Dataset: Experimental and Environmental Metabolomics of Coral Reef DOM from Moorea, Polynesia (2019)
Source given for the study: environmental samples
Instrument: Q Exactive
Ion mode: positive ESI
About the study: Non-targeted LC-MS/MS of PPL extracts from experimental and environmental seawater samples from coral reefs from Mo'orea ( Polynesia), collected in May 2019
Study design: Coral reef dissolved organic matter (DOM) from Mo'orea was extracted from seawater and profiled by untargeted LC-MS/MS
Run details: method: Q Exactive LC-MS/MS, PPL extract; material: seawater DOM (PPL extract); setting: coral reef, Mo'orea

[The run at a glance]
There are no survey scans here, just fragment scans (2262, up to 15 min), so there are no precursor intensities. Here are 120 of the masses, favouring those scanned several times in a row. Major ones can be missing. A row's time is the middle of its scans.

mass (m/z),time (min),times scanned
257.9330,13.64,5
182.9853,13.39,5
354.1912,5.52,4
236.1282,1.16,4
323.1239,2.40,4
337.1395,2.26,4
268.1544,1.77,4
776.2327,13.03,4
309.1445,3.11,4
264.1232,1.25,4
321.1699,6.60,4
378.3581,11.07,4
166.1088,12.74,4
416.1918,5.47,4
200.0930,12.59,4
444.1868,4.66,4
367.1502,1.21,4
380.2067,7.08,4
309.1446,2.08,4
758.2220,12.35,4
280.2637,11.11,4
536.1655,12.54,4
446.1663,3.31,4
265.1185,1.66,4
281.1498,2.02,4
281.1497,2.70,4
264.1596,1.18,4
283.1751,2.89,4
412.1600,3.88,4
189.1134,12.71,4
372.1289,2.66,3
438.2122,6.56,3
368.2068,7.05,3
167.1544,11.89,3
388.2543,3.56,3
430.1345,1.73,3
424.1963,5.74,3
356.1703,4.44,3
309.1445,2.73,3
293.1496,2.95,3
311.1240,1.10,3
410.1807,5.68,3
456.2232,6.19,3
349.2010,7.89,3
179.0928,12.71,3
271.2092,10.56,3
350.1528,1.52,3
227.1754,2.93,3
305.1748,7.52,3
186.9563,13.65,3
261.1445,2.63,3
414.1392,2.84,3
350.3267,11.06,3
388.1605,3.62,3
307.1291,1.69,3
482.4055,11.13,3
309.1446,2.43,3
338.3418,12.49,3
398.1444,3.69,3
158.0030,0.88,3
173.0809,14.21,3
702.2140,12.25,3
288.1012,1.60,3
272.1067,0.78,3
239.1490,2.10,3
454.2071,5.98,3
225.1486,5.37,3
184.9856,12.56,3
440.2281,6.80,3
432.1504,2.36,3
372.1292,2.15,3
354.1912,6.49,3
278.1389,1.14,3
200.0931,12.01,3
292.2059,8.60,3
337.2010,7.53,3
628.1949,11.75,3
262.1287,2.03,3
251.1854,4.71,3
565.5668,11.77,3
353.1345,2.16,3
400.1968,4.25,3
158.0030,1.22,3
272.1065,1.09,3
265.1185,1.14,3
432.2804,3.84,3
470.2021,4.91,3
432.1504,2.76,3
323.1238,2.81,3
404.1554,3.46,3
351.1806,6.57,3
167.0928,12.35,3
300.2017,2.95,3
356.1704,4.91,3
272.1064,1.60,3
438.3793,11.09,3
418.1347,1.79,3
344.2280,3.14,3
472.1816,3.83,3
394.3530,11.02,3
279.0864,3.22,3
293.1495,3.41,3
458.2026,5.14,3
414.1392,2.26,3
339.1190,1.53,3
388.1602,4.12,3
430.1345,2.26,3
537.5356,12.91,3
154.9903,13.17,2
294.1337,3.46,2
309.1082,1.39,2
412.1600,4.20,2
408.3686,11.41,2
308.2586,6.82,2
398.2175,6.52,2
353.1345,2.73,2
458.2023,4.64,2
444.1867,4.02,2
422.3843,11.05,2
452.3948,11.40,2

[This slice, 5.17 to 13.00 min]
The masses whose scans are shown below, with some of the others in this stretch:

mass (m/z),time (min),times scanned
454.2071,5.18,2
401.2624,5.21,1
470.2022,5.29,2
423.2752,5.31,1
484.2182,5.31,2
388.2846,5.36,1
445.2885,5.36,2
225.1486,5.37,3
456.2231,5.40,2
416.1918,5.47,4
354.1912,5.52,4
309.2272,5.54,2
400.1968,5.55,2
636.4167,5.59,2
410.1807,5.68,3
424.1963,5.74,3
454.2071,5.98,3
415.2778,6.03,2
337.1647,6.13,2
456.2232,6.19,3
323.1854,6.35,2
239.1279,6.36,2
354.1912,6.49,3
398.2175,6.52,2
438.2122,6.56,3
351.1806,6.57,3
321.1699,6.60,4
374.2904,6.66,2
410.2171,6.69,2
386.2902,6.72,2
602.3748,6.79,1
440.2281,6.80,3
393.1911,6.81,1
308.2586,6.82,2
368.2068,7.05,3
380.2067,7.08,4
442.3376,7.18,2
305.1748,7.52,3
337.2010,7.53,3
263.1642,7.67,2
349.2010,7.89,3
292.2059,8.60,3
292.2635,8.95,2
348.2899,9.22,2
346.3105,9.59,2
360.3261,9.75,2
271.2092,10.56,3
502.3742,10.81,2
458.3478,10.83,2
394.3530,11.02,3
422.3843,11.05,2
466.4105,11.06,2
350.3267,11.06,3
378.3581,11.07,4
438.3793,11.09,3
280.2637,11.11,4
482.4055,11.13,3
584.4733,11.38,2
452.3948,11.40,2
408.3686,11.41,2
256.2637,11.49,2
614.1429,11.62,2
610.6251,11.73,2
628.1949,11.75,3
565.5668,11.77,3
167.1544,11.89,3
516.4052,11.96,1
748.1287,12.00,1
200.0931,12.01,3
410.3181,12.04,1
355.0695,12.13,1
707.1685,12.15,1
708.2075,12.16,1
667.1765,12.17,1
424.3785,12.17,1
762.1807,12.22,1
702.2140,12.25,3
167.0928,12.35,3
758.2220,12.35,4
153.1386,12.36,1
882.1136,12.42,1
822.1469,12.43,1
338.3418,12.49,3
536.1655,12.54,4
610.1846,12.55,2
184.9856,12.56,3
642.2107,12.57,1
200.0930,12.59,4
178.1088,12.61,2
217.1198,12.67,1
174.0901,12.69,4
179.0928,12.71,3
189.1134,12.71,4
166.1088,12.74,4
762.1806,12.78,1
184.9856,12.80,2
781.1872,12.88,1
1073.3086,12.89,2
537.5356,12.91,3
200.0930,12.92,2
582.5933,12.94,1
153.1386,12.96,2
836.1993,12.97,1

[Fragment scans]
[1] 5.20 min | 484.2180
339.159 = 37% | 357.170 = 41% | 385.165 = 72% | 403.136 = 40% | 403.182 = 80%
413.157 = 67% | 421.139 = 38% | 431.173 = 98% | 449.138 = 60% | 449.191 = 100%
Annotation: Likely formula C23H30O10 ([M+NH4]+, ion C23H34NO10+). This scan alone may not settle the call.
Assigned peaks:
m/z 385.165 C22H25O6+
m/z 357.170 C21H25O5+
m/z 339.159 C21H23O4+

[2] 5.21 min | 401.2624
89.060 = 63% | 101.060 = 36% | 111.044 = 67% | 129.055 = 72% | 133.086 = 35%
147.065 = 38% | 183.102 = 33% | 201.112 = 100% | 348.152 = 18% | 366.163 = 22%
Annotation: By mass alone: 147.065 C6H11O4+, 133.086 C6H13O3+, 129.055 C6H9O3+, 111.044 C6H7O2+, 101.060 C5H9O2+, 89.060 C4H9O2+. Often a marker: 133.086 (polyethylene glycol unit), 89.060 (polyethylene glycol unit); isomers are possible. No confident formula. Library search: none.

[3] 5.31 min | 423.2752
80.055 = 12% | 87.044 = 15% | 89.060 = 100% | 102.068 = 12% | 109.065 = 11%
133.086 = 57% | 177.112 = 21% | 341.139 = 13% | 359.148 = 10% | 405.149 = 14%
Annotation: By mass alone: 133.086 C6H13O3+, 109.065 C7H9O+, 89.060 C4H9O2+, 87.044 C4H7O2+. Often a marker: 133.086 (polyethylene glycol unit), 89.060 (polyethylene glycol unit); isomers are possible. Candidate ion formulas, none certain: C24H39O6+ 0.15. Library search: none.

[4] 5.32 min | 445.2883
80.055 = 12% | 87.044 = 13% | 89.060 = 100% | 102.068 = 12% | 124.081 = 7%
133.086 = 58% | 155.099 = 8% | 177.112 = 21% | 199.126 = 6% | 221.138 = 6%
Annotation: By mass alone: 133.086 C6H13O3+, 89.060 C4H9O2+, 87.044 C4H7O2+. Often a marker: 133.086 (polyethylene glycol unit), 89.060 (polyethylene glycol unit); isomers are possible. No confident formula. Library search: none.

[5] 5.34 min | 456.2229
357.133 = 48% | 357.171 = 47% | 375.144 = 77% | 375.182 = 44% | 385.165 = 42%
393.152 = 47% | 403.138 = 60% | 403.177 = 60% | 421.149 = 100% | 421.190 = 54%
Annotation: Likely formula C22H30O9 ([M+NH4]+, ion C22H34NO9+).
Assigned peaks:
m/z 403.177 C22H27O7+
m/z 385.165 C22H25O6+
m/z 375.144 C20H23O7+
m/z 357.171 C21H25O5+
m/z 357.133 C20H21O6+

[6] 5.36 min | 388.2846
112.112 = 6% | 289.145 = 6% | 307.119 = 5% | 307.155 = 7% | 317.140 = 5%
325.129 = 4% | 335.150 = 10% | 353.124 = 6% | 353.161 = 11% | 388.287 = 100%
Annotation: By mass alone: 112.112 C7H14N+. No confident formula. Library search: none.

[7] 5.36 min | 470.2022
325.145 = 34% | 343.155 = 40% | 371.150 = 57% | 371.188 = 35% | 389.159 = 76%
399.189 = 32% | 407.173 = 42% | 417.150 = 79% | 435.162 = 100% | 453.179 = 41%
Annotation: The ion is C22H32NO10+.
Assigned peaks:
m/z 399.189 C19H29NO8+•
m/z 389.159 C21H25O7+
m/z 371.150 C21H23O6+
m/z 343.155 C20H23O5+

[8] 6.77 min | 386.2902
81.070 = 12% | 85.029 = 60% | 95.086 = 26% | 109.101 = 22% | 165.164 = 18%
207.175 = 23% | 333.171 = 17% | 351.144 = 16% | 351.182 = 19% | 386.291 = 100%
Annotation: Lipid: CAR 14:1;O (C21H39NO5, [M+H]+). The places of the oxygens and of any double bond are not determined.
Assigned peaks:
m/z 386.291 C21H40NO5+ (precursor)
m/z 207.175 C14H23O+
m/z 165.164 C12H21+
m/z 109.101 C8H13+
m/z 95.086 C7H11+
m/z 85.029 C4H5O2+
m/z 81.070 C6H9+

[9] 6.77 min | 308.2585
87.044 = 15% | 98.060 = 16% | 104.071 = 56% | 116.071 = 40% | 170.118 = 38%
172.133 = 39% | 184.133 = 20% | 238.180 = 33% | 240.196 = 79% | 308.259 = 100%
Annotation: The ion is C19H34NO2+.
Assigned peaks:
m/z 308.259 C19H34NO2+ (precursor)
m/z 240.196 C14H26NO2+
m/z 238.180 C14H24NO2+
m/z 184.133 C10H18NO2+
m/z 172.133 C9H18NO2+
m/z 170.118 C9H16NO2+
m/z 116.071 C5H10NO2+
m/z 104.071 C4H10NO2+
m/z 98.060 C5H8NO+
m/z 87.044 C4H7O2+

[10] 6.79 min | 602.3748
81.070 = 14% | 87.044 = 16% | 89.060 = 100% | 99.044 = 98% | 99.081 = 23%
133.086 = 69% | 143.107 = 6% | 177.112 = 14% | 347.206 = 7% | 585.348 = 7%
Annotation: Likely formula C27H52O13 ([M+NH4]+, ion C27H56NO13+).
Assigned peaks:
m/z 585.348 C27H53O13+
m/z 177.112 C8H17O4+
m/z 143.107 C8H15O2+
m/z 133.086 C6H13O3+
m/z 99.081 C6H11O+
m/z 99.044 C5H7O2+
m/z 89.060 C4H9O2+
m/z 87.044 C4H7O2+
m/z 81.070 C6H9+

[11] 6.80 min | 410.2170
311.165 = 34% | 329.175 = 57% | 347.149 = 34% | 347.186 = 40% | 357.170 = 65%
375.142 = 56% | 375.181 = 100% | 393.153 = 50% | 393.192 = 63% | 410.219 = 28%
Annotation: Likely formula C21H28O7 ([M+NH4]+, ion C21H32NO7+).
Assigned peaks:
m/z 410.219 C21H32NO7+ (precursor)
m/z 393.192 C21H29O7+
m/z 375.181 C21H27O6+
m/z 357.170 C21H25O5+
m/z 347.186 C20H27O5+
m/z 347.149 C19H23O6+
m/z 329.175 C20H25O4+
m/z 311.165 C20H23O3+

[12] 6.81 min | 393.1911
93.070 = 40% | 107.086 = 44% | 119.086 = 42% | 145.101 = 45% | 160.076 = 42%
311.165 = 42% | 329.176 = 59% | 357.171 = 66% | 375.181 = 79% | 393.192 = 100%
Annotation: Likely formula C21H28O7 ([M+H]+, ion C21H29O7+).
Assigned peaks:
m/z 393.192 C21H29O7+ (precursor)
m/z 375.181 C21H27O6+
m/z 357.171 C21H25O5+
m/z 311.165 C20H23O3+
m/z 145.101 C11H13+
m/z 119.086 C9H11+
m/z 107.086 C8H11+
m/z 93.070 C7H9+

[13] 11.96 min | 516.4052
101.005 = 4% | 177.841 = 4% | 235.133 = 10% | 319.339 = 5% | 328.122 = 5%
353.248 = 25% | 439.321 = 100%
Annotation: Best ion formula, uncertain: C32H54NO4+.
Chance of each structure for C32H50O4 [M+NH4]+:
Oleanolic acid 3-acetate, CC(=O)OC1CCC2(C)C(CCC3(C)C2CC=C2C4CC(C)(C)CCC4(C(=O)O)CCC23C)C1(C)C, p=0.20
CC(=O)OC1CCC2(C)C(CCC3(C)C2CC=C2C4CC(C)(C)CCC4(C)CCC23C)C1(C)C(=O)O, p=0.04
CCCOC1CCC2(C)C(CCC3(C)C2C(=O)C=C2C4CC(C)(C(=O)O)CCC4(C)CCC23C)C1C, p=0.03
none of these, p=0.73
Assigned peaks:
m/z 439.321 C29H43O3+
m/z 235.133 C14H19O3+

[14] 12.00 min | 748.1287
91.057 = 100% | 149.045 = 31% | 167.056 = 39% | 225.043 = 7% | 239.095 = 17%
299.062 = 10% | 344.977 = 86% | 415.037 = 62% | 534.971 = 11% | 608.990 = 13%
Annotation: Reads as siloxane background ion.

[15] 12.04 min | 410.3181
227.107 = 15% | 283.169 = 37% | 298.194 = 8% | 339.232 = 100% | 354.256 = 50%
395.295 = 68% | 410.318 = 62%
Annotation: Precursor loses C4H8 to 354.256. Candidate ion formulas, none certain: C24H45NO2P+ 0.10. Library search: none.

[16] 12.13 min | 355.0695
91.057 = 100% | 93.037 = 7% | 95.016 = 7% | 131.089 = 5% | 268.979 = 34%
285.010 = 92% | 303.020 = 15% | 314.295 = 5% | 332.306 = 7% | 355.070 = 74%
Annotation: Reads as siloxane background ion.

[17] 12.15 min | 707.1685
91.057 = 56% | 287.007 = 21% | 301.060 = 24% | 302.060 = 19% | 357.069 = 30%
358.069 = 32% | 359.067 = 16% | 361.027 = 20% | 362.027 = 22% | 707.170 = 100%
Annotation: No confident formula. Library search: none.

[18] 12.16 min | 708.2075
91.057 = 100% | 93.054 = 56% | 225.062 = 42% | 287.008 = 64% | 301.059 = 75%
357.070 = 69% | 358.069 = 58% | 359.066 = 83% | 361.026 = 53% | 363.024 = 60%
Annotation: By mass alone: 93.054 C3H9O3+. No confident formula. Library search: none.

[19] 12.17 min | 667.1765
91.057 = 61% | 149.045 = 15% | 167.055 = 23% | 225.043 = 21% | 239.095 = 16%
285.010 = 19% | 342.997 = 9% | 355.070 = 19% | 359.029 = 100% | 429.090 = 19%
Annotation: Reads as siloxane background ion.

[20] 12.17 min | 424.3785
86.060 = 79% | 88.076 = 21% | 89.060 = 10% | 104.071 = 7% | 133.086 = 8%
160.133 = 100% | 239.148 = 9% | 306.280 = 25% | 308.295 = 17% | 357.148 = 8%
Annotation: Candidate ion formulas, none certain: C26H50NO3+ 0.90. Top candidate: [M+H]+ of C26H49NO3. Under C26H50NO3+: assigned product ions: 308.295 C20H38NO+, 306.280 C20H36NO+, 160.133 C8H18NO2+, 104.071 C4H10NO2+, 88.076 C4H10NO+, 86.060 C4H8NO+. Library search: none.

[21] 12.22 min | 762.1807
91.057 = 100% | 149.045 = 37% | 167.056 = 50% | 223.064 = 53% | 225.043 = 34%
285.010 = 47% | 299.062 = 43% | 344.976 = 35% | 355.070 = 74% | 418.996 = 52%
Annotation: Reads as siloxane background ion.

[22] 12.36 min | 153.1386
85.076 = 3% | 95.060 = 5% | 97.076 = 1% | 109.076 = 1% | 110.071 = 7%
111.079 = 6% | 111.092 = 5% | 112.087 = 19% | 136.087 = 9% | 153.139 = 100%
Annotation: The ion is C9H17N2+. This scan alone may not settle the call.

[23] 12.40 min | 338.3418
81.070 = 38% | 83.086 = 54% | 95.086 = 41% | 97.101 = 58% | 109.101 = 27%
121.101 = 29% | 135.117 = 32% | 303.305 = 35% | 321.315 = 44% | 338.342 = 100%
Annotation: Likely formula C22H43NO ([M+H]+, ion C22H44NO+).
Assigned peaks:
m/z 338.342 C22H44NO+ (precursor)
m/z 321.315 C22H41O+
m/z 303.305 C22H39+
m/z 135.117 C10H15+
m/z 121.101 C9H13+
m/z 109.101 C8H13+
m/z 97.101 C7H13+
m/z 95.086 C7H11+
m/z 83.086 C6H11+
m/z 81.070 C6H9+

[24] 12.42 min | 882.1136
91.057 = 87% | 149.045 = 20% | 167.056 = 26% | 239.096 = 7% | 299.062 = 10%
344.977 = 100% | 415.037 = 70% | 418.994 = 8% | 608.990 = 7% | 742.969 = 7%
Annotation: Reads as siloxane background ion. This scan alone may not settle the call.

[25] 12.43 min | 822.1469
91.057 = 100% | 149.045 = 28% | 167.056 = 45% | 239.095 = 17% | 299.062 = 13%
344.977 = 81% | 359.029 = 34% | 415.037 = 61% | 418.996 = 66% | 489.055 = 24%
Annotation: Reads as siloxane background ion. This scan alone may not settle the call.

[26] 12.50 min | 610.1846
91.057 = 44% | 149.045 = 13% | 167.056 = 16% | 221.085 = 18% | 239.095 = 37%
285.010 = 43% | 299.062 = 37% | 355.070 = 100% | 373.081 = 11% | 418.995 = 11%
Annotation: Reads as siloxane background ion.

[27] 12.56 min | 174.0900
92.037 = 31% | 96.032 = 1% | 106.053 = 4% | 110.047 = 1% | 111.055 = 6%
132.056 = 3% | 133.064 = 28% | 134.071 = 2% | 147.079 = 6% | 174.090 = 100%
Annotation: Precursor loses HCN to 147.079. By mass alone: 134.071 C7H8N3+, 132.056 C7H6N3+. No confident formula. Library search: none.

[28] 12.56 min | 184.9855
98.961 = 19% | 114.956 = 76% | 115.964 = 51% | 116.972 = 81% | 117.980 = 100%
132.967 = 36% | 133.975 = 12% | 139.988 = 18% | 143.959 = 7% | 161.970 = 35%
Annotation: Reads as inorganic or metal-containing ion.

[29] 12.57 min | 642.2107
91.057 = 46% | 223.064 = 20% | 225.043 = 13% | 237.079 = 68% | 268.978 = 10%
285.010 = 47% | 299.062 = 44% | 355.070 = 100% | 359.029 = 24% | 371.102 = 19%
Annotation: Reads as siloxane background ion.

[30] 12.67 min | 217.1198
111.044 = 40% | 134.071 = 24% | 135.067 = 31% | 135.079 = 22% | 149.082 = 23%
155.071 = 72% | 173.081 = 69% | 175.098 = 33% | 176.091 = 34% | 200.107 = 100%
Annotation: Best ion formula, uncertain: C10H13N6+. This ion alone may not settle the call.

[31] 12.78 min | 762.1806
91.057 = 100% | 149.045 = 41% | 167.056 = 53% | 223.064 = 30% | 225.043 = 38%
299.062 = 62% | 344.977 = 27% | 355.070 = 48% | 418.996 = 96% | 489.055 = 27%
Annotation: Reads as siloxane background ion.

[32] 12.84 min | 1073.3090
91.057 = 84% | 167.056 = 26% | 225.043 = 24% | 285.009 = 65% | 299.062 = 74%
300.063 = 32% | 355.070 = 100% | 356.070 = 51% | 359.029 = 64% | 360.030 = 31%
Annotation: Reads as siloxane background ion.

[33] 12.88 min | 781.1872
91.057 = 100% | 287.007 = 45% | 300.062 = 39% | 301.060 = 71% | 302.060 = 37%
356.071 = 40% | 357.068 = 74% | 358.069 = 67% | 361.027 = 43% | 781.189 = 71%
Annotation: No confident formula. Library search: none.

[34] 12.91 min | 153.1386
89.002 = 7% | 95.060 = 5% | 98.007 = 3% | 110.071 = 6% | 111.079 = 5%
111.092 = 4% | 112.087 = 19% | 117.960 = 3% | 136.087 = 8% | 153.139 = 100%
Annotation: Best ion formula, uncertain: C9H17N2+. The call may need more than this one scan.

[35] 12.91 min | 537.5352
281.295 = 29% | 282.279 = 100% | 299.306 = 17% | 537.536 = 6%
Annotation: Likely N-[2-(hexadecanoylamino)ethyl]hexadecanamide, CCCCCCCCCCCCCCCC(=O)NCCNC(=O)CCCCCCCCCCCCCCC or a close isomer (C34H68N2O2, [M+H]+).
Assigned peaks:
m/z 537.536 C34H69N2O2+ (precursor)
m/z 299.306 C18H39N2O+
m/z 282.279 C18H36NO+
m/z 281.295 C18H37N2+

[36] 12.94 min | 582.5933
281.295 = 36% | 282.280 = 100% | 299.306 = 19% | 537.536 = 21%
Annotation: [M+NH4]+ of C36H72N2O2; a weak lead is N-[2-(hexadecanoylamino)ethyl]octadecanamide, CCCCCCCCCCCCCCCCCC(=O)NCCNC(=O)CCCCCCCCCCCCCCC or something close to it.
Chance of each structure for C36H72N2O2 [M+NH4]+:
N-[2-(hexadecanoylamino)ethyl]octadecanamide, CCCCCCCCCCCCCCCCCC(=O)NCCNC(=O)CCCCCCCCCCCCCCC, p=0.38
none of these, p=0.62
Assigned peaks:
m/z 537.536 C34H69N2O2+
m/z 299.306 C18H39N2O+
m/z 282.280 C18H36NO+
m/z 281.295 C18H37N2+

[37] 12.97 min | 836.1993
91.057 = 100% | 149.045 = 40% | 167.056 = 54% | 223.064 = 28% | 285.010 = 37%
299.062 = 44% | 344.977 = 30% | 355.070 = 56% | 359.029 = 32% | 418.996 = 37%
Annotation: Reads as siloxane background ion.

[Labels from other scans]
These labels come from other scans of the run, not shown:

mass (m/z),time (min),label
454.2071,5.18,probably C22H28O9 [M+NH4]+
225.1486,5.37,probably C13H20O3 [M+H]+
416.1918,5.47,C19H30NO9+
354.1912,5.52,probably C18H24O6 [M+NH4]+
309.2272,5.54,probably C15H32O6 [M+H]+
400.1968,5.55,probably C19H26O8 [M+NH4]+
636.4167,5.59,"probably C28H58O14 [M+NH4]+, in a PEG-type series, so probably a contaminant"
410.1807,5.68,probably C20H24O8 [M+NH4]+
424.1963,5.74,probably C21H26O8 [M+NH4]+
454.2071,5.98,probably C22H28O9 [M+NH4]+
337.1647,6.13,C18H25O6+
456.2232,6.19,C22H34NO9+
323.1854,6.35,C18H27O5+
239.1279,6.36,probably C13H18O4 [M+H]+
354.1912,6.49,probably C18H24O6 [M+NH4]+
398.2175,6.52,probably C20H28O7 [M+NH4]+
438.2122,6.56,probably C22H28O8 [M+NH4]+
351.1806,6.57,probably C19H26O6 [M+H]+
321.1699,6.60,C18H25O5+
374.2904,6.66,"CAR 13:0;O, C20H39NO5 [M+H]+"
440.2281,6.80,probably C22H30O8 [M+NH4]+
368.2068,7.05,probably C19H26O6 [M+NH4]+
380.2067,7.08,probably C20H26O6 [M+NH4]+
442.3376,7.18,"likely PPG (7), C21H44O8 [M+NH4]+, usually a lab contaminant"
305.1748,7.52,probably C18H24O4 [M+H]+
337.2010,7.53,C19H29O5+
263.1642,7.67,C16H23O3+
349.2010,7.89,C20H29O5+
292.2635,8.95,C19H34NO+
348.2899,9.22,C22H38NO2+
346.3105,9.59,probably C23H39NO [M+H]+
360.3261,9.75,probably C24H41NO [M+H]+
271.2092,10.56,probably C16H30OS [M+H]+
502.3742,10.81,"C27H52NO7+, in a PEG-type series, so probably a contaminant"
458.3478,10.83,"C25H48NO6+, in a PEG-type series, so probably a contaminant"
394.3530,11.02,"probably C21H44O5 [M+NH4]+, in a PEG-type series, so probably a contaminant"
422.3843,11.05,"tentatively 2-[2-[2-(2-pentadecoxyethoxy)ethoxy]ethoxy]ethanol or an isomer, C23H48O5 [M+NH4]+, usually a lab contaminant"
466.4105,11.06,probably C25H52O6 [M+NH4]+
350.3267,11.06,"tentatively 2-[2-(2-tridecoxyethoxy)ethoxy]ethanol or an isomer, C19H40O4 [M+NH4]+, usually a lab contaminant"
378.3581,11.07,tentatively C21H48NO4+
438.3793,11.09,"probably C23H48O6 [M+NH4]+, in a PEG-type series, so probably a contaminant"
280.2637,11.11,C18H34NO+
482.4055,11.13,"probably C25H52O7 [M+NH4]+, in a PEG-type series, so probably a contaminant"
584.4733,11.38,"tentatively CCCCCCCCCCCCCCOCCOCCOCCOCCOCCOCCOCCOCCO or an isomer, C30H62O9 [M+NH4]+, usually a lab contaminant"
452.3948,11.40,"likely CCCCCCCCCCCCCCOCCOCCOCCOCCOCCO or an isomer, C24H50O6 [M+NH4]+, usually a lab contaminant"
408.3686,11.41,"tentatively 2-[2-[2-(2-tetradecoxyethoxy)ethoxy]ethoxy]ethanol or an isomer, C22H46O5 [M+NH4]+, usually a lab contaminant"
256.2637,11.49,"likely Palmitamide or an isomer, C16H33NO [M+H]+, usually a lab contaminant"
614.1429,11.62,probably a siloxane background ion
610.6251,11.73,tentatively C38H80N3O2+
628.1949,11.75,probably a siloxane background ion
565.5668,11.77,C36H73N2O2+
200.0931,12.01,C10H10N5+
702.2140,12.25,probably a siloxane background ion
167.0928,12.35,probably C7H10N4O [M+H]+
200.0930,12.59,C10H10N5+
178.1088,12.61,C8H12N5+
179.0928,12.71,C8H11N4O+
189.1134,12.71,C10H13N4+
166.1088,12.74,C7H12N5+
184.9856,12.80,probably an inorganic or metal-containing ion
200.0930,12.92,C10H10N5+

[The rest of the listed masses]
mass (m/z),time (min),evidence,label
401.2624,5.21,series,"probably an ethoxylated polymer, one of a series 44.026 Da apart in neutral mass"
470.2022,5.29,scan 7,C22H32NO10+
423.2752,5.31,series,"probably an ethoxylated polymer, one of a series 44.026 Da apart in neutral mass"
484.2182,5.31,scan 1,probably C23H30O10 [M+NH4]+
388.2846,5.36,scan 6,not assigned
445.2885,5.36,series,"probably an ethoxylated polymer, one of a series 44.026 Da apart in neutral mass"
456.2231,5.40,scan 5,probably C22H30O9 [M+NH4]+
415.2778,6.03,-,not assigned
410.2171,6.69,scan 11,probably C21H28O7 [M+NH4]+
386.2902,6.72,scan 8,"CAR 14:1;O, C21H39NO5 [M+H]+"
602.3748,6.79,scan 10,"probably C27H52O13 [M+NH4]+, in a PEG-type series, so probably a contaminant"
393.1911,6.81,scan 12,probably C21H28O7 [M+H]+
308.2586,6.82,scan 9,C19H34NO2+
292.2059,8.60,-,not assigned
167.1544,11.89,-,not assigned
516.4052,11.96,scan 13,tentatively C32H54NO4+
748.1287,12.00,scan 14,probably a siloxane background ion
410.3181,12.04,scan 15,not assigned
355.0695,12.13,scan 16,probably a siloxane background ion
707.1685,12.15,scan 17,not assigned
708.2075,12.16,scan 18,not assigned
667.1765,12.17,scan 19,probably a siloxane background ion
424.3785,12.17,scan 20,not assigned
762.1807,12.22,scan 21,probably a siloxane background ion
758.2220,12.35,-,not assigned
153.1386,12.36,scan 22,probably C9H17N2+
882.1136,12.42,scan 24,probably a siloxane background ion
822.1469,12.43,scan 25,probably a siloxane background ion
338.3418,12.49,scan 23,probably C22H43NO [M+H]+
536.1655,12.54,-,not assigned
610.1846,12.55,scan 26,probably a siloxane background ion
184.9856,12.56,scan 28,probably an inorganic or metal-containing ion
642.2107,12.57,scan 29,probably a siloxane background ion
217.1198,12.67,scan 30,tentatively C10H13N6+
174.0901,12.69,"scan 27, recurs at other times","not assigned (perhaps background, or a peak's tail)"
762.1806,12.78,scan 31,probably a siloxane background ion
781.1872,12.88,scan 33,not assigned
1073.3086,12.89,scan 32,probably a siloxane background ion
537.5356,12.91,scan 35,"likely N-[2-(hexadecanoylamino)ethyl]hexadecanamide or an isomer, C34H68N2O2 [M+H]+, usually a lab contaminant"
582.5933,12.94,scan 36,"tentatively N-[2-(hexadecanoylamino)ethyl]octadecanamide or an isomer, C36H72N2O2 [M+NH4]+, usually a lab contaminant"
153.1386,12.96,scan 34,tentatively C9H17N2+
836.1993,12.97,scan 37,probably a siloxane background ion